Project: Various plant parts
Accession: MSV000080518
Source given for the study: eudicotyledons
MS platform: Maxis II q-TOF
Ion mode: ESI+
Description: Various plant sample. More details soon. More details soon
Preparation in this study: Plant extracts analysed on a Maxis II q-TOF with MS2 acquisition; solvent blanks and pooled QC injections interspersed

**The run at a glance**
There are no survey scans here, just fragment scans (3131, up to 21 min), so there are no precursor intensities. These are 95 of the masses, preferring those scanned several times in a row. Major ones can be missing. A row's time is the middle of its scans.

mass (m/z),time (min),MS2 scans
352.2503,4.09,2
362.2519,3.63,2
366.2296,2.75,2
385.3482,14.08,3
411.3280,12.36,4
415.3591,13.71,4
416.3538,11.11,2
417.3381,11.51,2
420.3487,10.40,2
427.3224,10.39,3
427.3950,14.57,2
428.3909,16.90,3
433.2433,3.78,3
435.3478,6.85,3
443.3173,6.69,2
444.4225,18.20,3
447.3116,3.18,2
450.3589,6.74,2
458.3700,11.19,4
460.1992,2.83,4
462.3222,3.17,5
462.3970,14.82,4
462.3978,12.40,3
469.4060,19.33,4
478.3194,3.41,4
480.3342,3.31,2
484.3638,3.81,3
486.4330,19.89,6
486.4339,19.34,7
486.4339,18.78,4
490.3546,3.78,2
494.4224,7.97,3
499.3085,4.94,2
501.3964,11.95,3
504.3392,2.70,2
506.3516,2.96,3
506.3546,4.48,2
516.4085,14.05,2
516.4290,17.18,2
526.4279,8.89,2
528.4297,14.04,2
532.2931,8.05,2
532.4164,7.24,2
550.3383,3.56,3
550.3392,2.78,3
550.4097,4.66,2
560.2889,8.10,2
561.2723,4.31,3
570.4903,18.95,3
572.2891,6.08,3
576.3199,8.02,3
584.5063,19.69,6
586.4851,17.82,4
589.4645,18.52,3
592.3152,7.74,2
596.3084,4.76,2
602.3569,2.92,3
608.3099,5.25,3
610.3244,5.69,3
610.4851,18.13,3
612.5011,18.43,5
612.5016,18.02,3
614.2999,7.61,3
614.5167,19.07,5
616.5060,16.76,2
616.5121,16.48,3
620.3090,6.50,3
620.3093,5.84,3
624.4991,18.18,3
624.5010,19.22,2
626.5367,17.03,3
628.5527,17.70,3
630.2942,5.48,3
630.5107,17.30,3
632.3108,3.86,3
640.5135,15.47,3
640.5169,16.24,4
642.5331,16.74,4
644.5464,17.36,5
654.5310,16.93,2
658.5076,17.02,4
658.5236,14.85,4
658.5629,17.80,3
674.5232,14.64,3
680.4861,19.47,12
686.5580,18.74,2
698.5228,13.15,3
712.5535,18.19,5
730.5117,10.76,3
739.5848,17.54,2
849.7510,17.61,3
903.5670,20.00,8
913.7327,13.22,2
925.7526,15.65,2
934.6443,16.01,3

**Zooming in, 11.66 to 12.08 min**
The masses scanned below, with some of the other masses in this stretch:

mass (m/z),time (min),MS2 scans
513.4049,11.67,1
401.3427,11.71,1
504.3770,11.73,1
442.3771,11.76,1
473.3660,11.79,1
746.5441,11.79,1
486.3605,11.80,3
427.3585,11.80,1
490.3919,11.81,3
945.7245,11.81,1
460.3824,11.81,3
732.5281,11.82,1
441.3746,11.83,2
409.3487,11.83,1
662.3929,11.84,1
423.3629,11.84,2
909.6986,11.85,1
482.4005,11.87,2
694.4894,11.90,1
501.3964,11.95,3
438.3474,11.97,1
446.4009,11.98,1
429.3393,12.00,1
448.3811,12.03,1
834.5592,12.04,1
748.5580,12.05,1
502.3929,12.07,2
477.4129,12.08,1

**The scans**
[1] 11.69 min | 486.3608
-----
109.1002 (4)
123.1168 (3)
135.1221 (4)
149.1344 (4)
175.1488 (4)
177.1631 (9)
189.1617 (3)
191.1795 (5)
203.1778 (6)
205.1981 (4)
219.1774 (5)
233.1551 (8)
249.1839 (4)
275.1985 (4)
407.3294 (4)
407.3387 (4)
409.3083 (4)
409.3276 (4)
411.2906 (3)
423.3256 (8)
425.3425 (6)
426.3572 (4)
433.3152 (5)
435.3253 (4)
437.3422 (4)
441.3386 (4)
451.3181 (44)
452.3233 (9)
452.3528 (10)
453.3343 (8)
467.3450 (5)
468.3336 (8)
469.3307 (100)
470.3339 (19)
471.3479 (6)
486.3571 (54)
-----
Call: C30H48NO4+; most likely C30H44O4 as [M+NH4]+. No structure assigned.
Peak formulas, by exact mass: 486.3571 C30H48NO4+ (precursor); 469.3307 C30H45O4+ (NH3 lost); 451.3181 C30H43O3+ (H2O + NH3 lost); 441.3386 C29H45O3+ (CH3NO lost); 425.3425 C29H45O2+ (CH3NO2 lost); 423.3256 C29H43O2+ (CH5NO2 lost); 409.3083 C28H41O2+ (C2H7NO2 lost); 177.1631 C13H21+; 109.1002 C8H13+

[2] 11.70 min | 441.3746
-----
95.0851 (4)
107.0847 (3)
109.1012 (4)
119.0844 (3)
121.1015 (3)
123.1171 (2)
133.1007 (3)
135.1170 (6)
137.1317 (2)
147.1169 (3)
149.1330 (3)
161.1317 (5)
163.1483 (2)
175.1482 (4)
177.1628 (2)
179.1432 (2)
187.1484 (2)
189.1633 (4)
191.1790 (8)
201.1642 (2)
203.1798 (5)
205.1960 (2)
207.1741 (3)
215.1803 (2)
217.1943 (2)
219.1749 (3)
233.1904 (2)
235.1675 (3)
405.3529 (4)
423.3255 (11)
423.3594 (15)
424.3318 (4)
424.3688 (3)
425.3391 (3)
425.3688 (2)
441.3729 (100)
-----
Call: The ion is C30H49O2+.
Peak formulas, by exact mass: 441.3729 C30H49O2+ (precursor); 425.3391 C29H45O2+ (CH4 lost); 424.3688 C30H48O+•; 405.3529 C30H45+ (2 H2O lost); 233.1904 C16H25O+; 219.1749 C15H23O+; 217.1943 C16H25+; 215.1803 C16H23+; 207.1741 C14H23O+; 205.1960 C15H25+; 201.1642 C15H21+; 187.1484 C14H19+; 179.1432 C12H19O+; 177.1628 C13H21+; 147.1169 C11H15+; 137.1317 C10H17+; 109.1012 C8H13+; 107.0847 C8H11+; 95.0851 C7H11+

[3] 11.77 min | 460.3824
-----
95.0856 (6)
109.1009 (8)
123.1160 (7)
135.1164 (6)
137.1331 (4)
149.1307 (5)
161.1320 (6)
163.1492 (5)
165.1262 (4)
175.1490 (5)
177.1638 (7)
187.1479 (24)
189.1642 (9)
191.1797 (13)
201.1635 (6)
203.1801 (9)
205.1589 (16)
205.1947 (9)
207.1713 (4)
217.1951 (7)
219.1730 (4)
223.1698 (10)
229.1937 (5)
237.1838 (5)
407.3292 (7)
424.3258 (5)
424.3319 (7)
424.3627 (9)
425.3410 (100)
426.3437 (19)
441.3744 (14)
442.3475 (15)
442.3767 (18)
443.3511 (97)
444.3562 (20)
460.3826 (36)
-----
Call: C29H50NO3+; most likely C29H46O3 as [M+NH4]+. No structure assigned.
Peak formulas, by exact mass: 460.3826 C29H50NO3+ (precursor); 443.3511 C29H47O3+ (NH3 lost); 425.3410 C29H45O2+ (H2O + NH3 lost); 407.3292 C29H43O+ (2 H2O + NH3 lost); 237.1838 C15H25O2+; 229.1937 C17H25+; 223.1698 C14H23O2+; 219.1730 C15H23O+; 217.1951 C16H25+; 205.1947 C15H25+; 205.1589 C14H21O+; 201.1635 C15H21+; 187.1479 C14H19+; 177.1638 C13H21+; 137.1331 C10H17+; 109.1009 C8H13+; 95.0856 C7H11+

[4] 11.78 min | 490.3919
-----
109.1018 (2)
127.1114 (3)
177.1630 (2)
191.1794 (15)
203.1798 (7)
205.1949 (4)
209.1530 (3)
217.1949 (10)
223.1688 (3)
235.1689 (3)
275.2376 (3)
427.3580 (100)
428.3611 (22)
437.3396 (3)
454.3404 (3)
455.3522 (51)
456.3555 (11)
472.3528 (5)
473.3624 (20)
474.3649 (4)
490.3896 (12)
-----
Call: The ion is C30H52NO4+.
Peak formulas, by exact mass: 490.3896 C30H52NO4+ (precursor); 473.3624 C30H49O4+ (NH3 lost); 455.3522 C30H47O3+ (H2O + NH3 lost); 427.3580 C29H47O2+ (CH5NO2 lost); 217.1949 C16H25+; 205.1949 C15H25+

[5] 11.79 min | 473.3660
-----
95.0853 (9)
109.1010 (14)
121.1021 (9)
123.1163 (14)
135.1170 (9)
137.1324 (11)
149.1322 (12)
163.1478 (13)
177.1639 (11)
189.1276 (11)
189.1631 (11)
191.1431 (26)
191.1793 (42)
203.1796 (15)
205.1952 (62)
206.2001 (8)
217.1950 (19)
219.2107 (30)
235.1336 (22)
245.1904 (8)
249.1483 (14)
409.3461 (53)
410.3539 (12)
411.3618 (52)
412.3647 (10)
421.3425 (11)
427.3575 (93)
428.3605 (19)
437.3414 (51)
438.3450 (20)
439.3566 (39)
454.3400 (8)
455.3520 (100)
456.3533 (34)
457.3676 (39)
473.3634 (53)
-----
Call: The ion is C30H49O4+.
Peak formulas, by exact mass: 473.3634 C30H49O4+ (precursor); 455.3520 C30H47O3+ (H2O lost); 437.3414 C30H45O2+ (2 H2O lost); 427.3575 C29H47O2+ (CH2O2 lost); 411.3618 C29H47O+ (CH2O3 lost); 410.3539 C29H46O+•; 409.3461 C29H45O+ (CH2O2 + H2O lost); 249.1483 C15H21O3+; 245.1904 C17H25O+; 235.1336 C14H19O3+; 219.2107 C16H27+; 217.1950 C16H25+; 205.1952 C15H25+; 191.1431 C13H19O+; 189.1276 C13H17O+; 177.1639 C13H21+; 137.1324 C10H17+; 109.1010 C8H13+; 95.0853 C7H11+

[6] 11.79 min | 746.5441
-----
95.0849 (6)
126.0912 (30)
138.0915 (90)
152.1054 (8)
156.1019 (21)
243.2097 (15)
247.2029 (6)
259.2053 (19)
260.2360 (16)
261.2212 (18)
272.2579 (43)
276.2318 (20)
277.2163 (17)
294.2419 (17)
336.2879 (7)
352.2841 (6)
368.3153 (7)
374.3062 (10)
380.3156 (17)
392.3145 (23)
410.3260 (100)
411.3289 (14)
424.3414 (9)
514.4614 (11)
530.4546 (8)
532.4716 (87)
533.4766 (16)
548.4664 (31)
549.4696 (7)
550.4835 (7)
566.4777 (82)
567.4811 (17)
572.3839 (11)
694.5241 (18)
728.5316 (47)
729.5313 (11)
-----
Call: A weak lead: HexCer 34:2;O5, C40H75NO11, [M+H]+.
Peak formulas, by exact mass: 728.5316 C40H74NO10+ (H2O lost); 566.4777 C34H64NO5+; 550.4835 C34H64NO4+; 548.4664 C34H62NO4+; 532.4716 C34H62NO3+; 424.3414 C25H46NO4+; 410.3260 C24H44NO4+; 392.3145 C24H42NO3+; 380.3156 C23H42NO3+; 374.3062 C24H40NO2+; 368.3153 C22H42NO3+; 352.2841 C21H38NO3+; 336.2879 C21H38NO2+; 294.2419 C18H32NO2+; 277.2163 C18H29O2+; 276.2318 C18H30NO+; 272.2579 C16H34NO2+; 261.2212 C18H29O+; 260.2360 C18H30N+; 259.2053 C18H27O+; 243.2097 C18H27+; 156.1019 C8H14NO2+; 138.0915 C8H12NO+; 126.0912 C7H12NO+; 95.0849 C7H11+

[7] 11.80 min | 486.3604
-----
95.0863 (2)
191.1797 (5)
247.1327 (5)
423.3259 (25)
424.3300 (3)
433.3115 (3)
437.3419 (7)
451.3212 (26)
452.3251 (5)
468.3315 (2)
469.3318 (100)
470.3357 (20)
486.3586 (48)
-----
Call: The ion is C30H48NO4+. Class: Prenol lipids.
Peak formulas, by exact mass: 486.3586 C30H48NO4+ (precursor); 469.3318 C30H45O4+ (NH3 lost); 451.3212 C30H43O3+ (H2O + NH3 lost); 423.3259 C29H43O2+ (CH5NO2 lost); 247.1327 C15H19O3+

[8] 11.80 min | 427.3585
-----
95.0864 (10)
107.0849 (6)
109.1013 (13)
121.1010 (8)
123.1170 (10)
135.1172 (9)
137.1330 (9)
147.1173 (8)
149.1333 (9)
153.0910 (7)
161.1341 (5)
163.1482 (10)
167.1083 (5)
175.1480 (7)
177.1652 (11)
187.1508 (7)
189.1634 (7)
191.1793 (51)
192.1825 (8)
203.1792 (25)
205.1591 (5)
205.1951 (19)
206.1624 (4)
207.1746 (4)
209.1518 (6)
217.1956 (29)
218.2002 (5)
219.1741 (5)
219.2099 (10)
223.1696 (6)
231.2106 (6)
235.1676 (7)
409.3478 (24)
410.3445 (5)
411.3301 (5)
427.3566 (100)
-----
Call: The ion is C29H47O2+.
Peak formulas, by exact mass: 427.3566 C29H47O2+ (precursor); 409.3478 C29H45O+ (H2O lost); 231.2106 C17H27+; 223.1696 C14H23O2+; 219.2099 C16H27+; 219.1741 C15H23O+; 217.1956 C16H25+; 207.1746 C14H23O+; 205.1951 C15H25+; 205.1591 C14H21O+; 153.0910 C9H13O2+; 147.1173 C11H15+; 137.1330 C10H17+; 109.1013 C8H13+; 107.0849 C8H11+; 95.0864 C7H11+

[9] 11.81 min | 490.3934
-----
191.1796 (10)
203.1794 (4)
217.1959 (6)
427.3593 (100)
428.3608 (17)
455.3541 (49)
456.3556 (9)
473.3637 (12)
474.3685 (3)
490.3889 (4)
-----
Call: C30H52NO4+; most likely C30H48O4 as [M+NH4]+. No structure assigned.
Peak formulas, by exact mass: 490.3889 C30H52NO4+ (precursor); 473.3637 C30H49O4+ (NH3 lost); 455.3541 C30H47O3+ (H2O + NH3 lost); 427.3593 C29H47O2+ (CH5NO2 lost); 217.1959 C16H25+

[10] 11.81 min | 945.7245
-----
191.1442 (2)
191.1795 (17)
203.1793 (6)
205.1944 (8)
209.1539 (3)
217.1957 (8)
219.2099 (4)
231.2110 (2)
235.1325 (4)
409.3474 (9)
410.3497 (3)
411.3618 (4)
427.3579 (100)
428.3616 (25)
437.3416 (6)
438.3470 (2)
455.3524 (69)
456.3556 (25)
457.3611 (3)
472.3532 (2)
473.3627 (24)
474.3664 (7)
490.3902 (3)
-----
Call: Ion formula probably C60H97O8+.
Peak formulas, by exact mass: 473.3627 C30H49O4+; 455.3524 C30H47O3+; 437.3416 C30H45O2+; 427.3579 C29H47O2+; 411.3618 C29H47O+; 409.3474 C29H45O+; 235.1325 C14H19O3+; 217.1957 C16H25+; 205.1944 C15H25+

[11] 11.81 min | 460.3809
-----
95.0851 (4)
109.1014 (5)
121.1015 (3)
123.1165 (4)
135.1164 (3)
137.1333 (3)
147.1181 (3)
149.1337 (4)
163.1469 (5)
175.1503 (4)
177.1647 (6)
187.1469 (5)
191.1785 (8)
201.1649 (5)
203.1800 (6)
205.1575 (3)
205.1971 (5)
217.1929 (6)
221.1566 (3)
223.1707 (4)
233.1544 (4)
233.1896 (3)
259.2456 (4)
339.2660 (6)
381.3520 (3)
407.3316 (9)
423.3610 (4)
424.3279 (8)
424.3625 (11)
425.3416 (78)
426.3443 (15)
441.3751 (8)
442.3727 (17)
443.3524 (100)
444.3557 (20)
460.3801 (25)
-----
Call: C29H50NO3+; most likely C29H46O3 as [M+NH4]+. No structure assigned.
Peak formulas, by exact mass: 460.3801 C29H50NO3+ (precursor); 443.3524 C29H47O3+ (NH3 lost); 425.3416 C29H45O2+ (H2O + NH3 lost); 407.3316 C29H43O+ (2 H2O + NH3 lost); 201.1649 C15H21+; 177.1647 C13H21+; 109.1014 C8H13+

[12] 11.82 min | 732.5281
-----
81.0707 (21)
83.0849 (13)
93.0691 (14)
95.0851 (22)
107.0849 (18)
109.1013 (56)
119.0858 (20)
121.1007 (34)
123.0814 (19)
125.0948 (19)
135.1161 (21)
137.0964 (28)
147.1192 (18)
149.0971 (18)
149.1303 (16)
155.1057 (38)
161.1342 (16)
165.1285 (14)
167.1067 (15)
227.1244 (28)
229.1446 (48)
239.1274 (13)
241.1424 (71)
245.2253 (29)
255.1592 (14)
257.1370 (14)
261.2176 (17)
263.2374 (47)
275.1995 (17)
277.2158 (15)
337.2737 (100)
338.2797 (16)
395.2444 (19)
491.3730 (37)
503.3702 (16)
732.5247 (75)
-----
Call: Small ions: 137.0964 C9H13O+, 123.0814 C8H11O+, 119.0858 C9H11+, 109.1013 C8H13+, 107.0849 C8H11+, 95.0851 C7H11+, 93.0691 C7H9+, 83.0849 C6H11+, 81.0707 C6H9+.

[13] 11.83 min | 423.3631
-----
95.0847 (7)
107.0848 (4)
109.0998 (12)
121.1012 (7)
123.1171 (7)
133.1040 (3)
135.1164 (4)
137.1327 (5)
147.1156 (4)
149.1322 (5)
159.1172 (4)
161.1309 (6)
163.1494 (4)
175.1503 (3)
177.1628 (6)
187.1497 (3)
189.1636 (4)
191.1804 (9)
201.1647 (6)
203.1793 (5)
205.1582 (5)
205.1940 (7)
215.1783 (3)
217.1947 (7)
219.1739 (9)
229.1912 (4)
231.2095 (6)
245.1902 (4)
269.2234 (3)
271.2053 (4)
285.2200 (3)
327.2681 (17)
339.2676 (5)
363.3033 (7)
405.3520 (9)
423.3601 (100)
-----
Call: The ion is C30H47O+.
Peak formulas, by exact mass: 423.3601 C30H47O+ (precursor); 405.3520 C30H45+ (H2O lost); 363.3033 C27H39+ (C3H8O lost); 339.2676 C24H35O+ (C6H12 lost); 327.2681 C23H35O+ (C7H12 lost); 285.2200 C20H29O+; 271.2053 C19H27O+; 245.1902 C17H25O+; 231.2095 C17H27+; 219.1739 C15H23O+; 217.1947 C16H25+; 215.1783 C16H23+; 205.1940 C15H25+; 205.1582 C14H21O+; 201.1647 C15H21+; 177.1628 C13H21+; 159.1172 C12H15+; 137.1327 C10H17+; 107.0848 C8H11+; 95.0847 C7H11+

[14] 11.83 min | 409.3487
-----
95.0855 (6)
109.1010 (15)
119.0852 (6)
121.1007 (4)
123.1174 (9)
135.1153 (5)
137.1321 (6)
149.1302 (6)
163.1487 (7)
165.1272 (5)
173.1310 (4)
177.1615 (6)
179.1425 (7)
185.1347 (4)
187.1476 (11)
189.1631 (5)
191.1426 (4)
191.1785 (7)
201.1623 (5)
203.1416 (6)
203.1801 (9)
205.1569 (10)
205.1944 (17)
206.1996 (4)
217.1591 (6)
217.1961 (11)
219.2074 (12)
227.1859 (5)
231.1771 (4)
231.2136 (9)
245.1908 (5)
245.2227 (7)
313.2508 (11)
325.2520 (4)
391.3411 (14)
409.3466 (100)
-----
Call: Ion formula probably C29H45O+.
Peak formulas, by exact mass: 409.3466 C29H45O+ (precursor); 325.2520 C23H33O+ (C6H12 lost); 313.2508 C22H33O+ (C7H12 lost); 245.1908 C17H25O+; 217.1961 C16H25+; 217.1591 C15H21O+; 205.1944 C15H25+; 191.1426 C13H19O+; 187.1476 C14H19+; 179.1425 C12H19O+; 165.1272 C11H17O+; 137.1321 C10H17+; 119.0852 C9H11+; 109.1010 C8H13+; 95.0855 C7H11+

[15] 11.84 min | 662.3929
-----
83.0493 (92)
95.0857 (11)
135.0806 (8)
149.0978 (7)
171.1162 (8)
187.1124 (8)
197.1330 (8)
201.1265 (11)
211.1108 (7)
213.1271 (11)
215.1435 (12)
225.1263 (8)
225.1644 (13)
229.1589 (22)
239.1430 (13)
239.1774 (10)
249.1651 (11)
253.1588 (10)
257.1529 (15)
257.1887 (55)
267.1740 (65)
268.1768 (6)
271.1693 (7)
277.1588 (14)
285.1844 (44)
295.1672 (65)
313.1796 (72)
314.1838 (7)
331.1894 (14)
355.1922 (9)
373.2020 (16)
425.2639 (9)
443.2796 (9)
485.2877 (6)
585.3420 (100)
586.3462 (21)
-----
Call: C36H56NO10+; most likely C36H52O10 as [M+NH4]+. No structure assigned. Class: Prenol lipids.
Peak formulas, by exact mass: 585.3420 C34H49O8+ (C2H7NO2 lost); 485.2877 C29H41O6+; 443.2796 C27H39O5+; 373.2020 C22H29O5+; 355.1922 C22H27O4+; 331.1894 C20H27O4+; 313.1796 C20H25O3+; 285.1844 C19H25O2+; 277.1588 C20H21O+; 271.1693 C18H23O2+; 267.1740 C19H23O+; 257.1887 C18H25O+; 257.1529 C17H21O2+; 253.1588 C18H21O+; 249.1651 C19H21+; 239.1430 C17H19O+; 229.1589 C16H21O+; 225.1644 C17H21+; 225.1263 C16H17O+; 215.1435 C15H19O+; 213.1271 C15H17O+; 211.1108 C15H15O+; 201.1265 C14H17O+; 197.1330 C15H17+; 187.1124 C13H15O+; 171.1162 C13H15+; 135.0806 C9H11O+; 95.0857 C7H11+; 83.0493 C5H7O+

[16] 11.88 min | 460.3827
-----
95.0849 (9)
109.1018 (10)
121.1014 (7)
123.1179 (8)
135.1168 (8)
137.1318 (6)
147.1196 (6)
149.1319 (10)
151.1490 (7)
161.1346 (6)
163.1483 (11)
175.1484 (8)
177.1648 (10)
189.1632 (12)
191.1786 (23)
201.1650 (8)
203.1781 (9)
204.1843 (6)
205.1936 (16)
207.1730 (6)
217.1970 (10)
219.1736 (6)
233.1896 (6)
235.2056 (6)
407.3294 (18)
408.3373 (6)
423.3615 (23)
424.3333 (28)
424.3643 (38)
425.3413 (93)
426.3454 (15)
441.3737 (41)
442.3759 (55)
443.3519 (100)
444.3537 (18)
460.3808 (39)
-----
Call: C29H50NO3+; most likely C29H46O3 as [M+NH4]+. No structure assigned. A better scan would help confirm this.
Peak formulas, by exact mass: 460.3808 C29H50NO3+ (precursor); 443.3519 C29H47O3+ (NH3 lost); 425.3413 C29H45O2+ (H2O + NH3 lost); 424.3333 C29H44O2+•; 407.3294 C29H43O+ (2 H2O + NH3 lost); 235.2056 C16H27O+; 233.1896 C16H25O+; 219.1736 C15H23O+; 207.1730 C14H23O+; 201.1650 C15H21+; 177.1648 C13H21+; 151.1490 C11H19+; 137.1318 C10H17+; 109.1018 C8H13+; 95.0849 C7H11+

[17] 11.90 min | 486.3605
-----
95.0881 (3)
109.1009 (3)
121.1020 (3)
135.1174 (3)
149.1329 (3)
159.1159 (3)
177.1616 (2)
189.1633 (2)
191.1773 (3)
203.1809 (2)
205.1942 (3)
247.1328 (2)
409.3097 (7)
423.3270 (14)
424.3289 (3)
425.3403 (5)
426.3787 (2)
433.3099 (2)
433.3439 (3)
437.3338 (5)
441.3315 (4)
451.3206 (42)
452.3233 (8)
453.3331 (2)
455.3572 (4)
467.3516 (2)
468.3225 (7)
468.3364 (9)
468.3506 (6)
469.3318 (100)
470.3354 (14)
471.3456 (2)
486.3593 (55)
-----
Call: The ion is C30H48NO4+. Class: Prenol lipids.
Peak formulas, by exact mass: 486.3593 C30H48NO4+ (precursor); 469.3318 C30H45O4+ (NH3 lost); 451.3206 C30H43O3+ (H2O + NH3 lost); 425.3403 C29H45O2+ (CH3NO2 lost); 423.3270 C29H43O2+ (CH5NO2 lost); 409.3097 C28H41O2+ (C2H7NO2 lost)

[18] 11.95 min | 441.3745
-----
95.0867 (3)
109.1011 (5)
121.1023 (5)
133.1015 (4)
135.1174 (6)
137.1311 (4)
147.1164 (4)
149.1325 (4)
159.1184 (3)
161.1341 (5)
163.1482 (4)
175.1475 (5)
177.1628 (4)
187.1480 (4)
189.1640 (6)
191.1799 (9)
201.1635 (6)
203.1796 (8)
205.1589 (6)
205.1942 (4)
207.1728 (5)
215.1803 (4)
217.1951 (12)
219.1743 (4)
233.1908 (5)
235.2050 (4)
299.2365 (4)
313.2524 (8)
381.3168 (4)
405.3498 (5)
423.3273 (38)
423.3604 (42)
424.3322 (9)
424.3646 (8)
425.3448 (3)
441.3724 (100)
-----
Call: C30H49O2+; most likely C30H48O2 as [M+H]+. No structure assigned. Class: Prenol lipids.
Peak formulas, by exact mass: 441.3724 C30H49O2+ (precursor); 423.3604 C30H47O+ (H2O lost); 405.3498 C30H45+ (2 H2O lost); 381.3168 C27H41O+ (C3H8O lost); 313.2524 C22H33O+; 299.2365 C21H31O+; 235.2050 C16H27O+; 233.1908 C16H25O+; 219.1743 C15H23O+; 217.1951 C16H25+; 215.1803 C16H23+; 205.1942 C15H25+; 205.1589 C14H21O+; 201.1635 C15H21+; 187.1480 C14H19+; 177.1628 C13H21+; 147.1164 C11H15+; 109.1011 C8H13+

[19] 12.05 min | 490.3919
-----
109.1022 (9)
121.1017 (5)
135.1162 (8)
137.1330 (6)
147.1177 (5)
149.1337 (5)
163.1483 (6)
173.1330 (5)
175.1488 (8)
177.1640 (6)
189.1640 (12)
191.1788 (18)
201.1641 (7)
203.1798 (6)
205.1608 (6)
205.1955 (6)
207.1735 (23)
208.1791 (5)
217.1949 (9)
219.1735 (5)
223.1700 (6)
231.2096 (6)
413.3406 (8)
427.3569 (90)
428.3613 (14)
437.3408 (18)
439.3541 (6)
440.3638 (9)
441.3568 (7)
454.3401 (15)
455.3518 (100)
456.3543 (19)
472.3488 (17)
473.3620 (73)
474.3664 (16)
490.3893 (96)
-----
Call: The ion is C30H52NO4+.
Peak formulas, by exact mass: 490.3893 C30H52NO4+ (precursor); 473.3620 C30H49O4+ (NH3 lost); 455.3518 C30H47O3+ (H2O + NH3 lost); 437.3408 C30H45O2+ (2 H2O + NH3 lost); 427.3569 C29H47O2+ (CH5NO2 lost); 413.3406 C28H45O2+ (C2H7NO2 lost); 231.2096 C17H27+; 223.1700 C14H23O2+; 219.1735 C15H23O+; 217.1949 C16H25+; 207.1735 C14H23O+; 205.1955 C15H25+; 201.1641 C15H21+; 177.1640 C13H21+; 173.1330 C13H17+; 147.1177 C11H15+; 137.1330 C10H17+

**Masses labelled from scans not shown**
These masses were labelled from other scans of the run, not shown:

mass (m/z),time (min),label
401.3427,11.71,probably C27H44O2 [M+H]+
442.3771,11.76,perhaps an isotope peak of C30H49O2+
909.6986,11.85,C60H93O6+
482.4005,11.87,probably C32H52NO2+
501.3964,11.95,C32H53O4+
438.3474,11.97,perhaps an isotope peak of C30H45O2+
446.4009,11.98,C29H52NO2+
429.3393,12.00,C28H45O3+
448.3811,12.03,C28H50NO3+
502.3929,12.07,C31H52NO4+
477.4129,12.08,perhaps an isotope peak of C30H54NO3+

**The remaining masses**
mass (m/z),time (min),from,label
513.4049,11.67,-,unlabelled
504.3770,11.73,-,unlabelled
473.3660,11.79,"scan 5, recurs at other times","C30H49O4+ (perhaps background, or a peak's tail)"
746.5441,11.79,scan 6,"tentatively HexCer 34:2;O5, C40H75NO11 [M+H]+"
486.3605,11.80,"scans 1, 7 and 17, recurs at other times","probably C30H44O4 [M+NH4]+ (perhaps background, or a peak's tail)"
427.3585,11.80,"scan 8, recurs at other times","C29H47O2+ (perhaps background, or a peak's tail)"
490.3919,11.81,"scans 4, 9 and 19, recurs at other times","probably C30H48O4 [M+NH4]+ (perhaps background, or a peak's tail)"
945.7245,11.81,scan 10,tentatively C60H97O8+
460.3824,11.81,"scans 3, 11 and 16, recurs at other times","probably C29H46O3 [M+NH4]+ (perhaps background, or a peak's tail)"
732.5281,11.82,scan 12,unlabelled
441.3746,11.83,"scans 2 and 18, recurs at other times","probably C30H48O2 [M+H]+ (perhaps background, or a peak's tail)"
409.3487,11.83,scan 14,tentatively C29H45O+
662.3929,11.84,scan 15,probably C36H52O10 [M+NH4]+
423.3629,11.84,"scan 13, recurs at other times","C30H47O+ (perhaps background, or a peak's tail)"
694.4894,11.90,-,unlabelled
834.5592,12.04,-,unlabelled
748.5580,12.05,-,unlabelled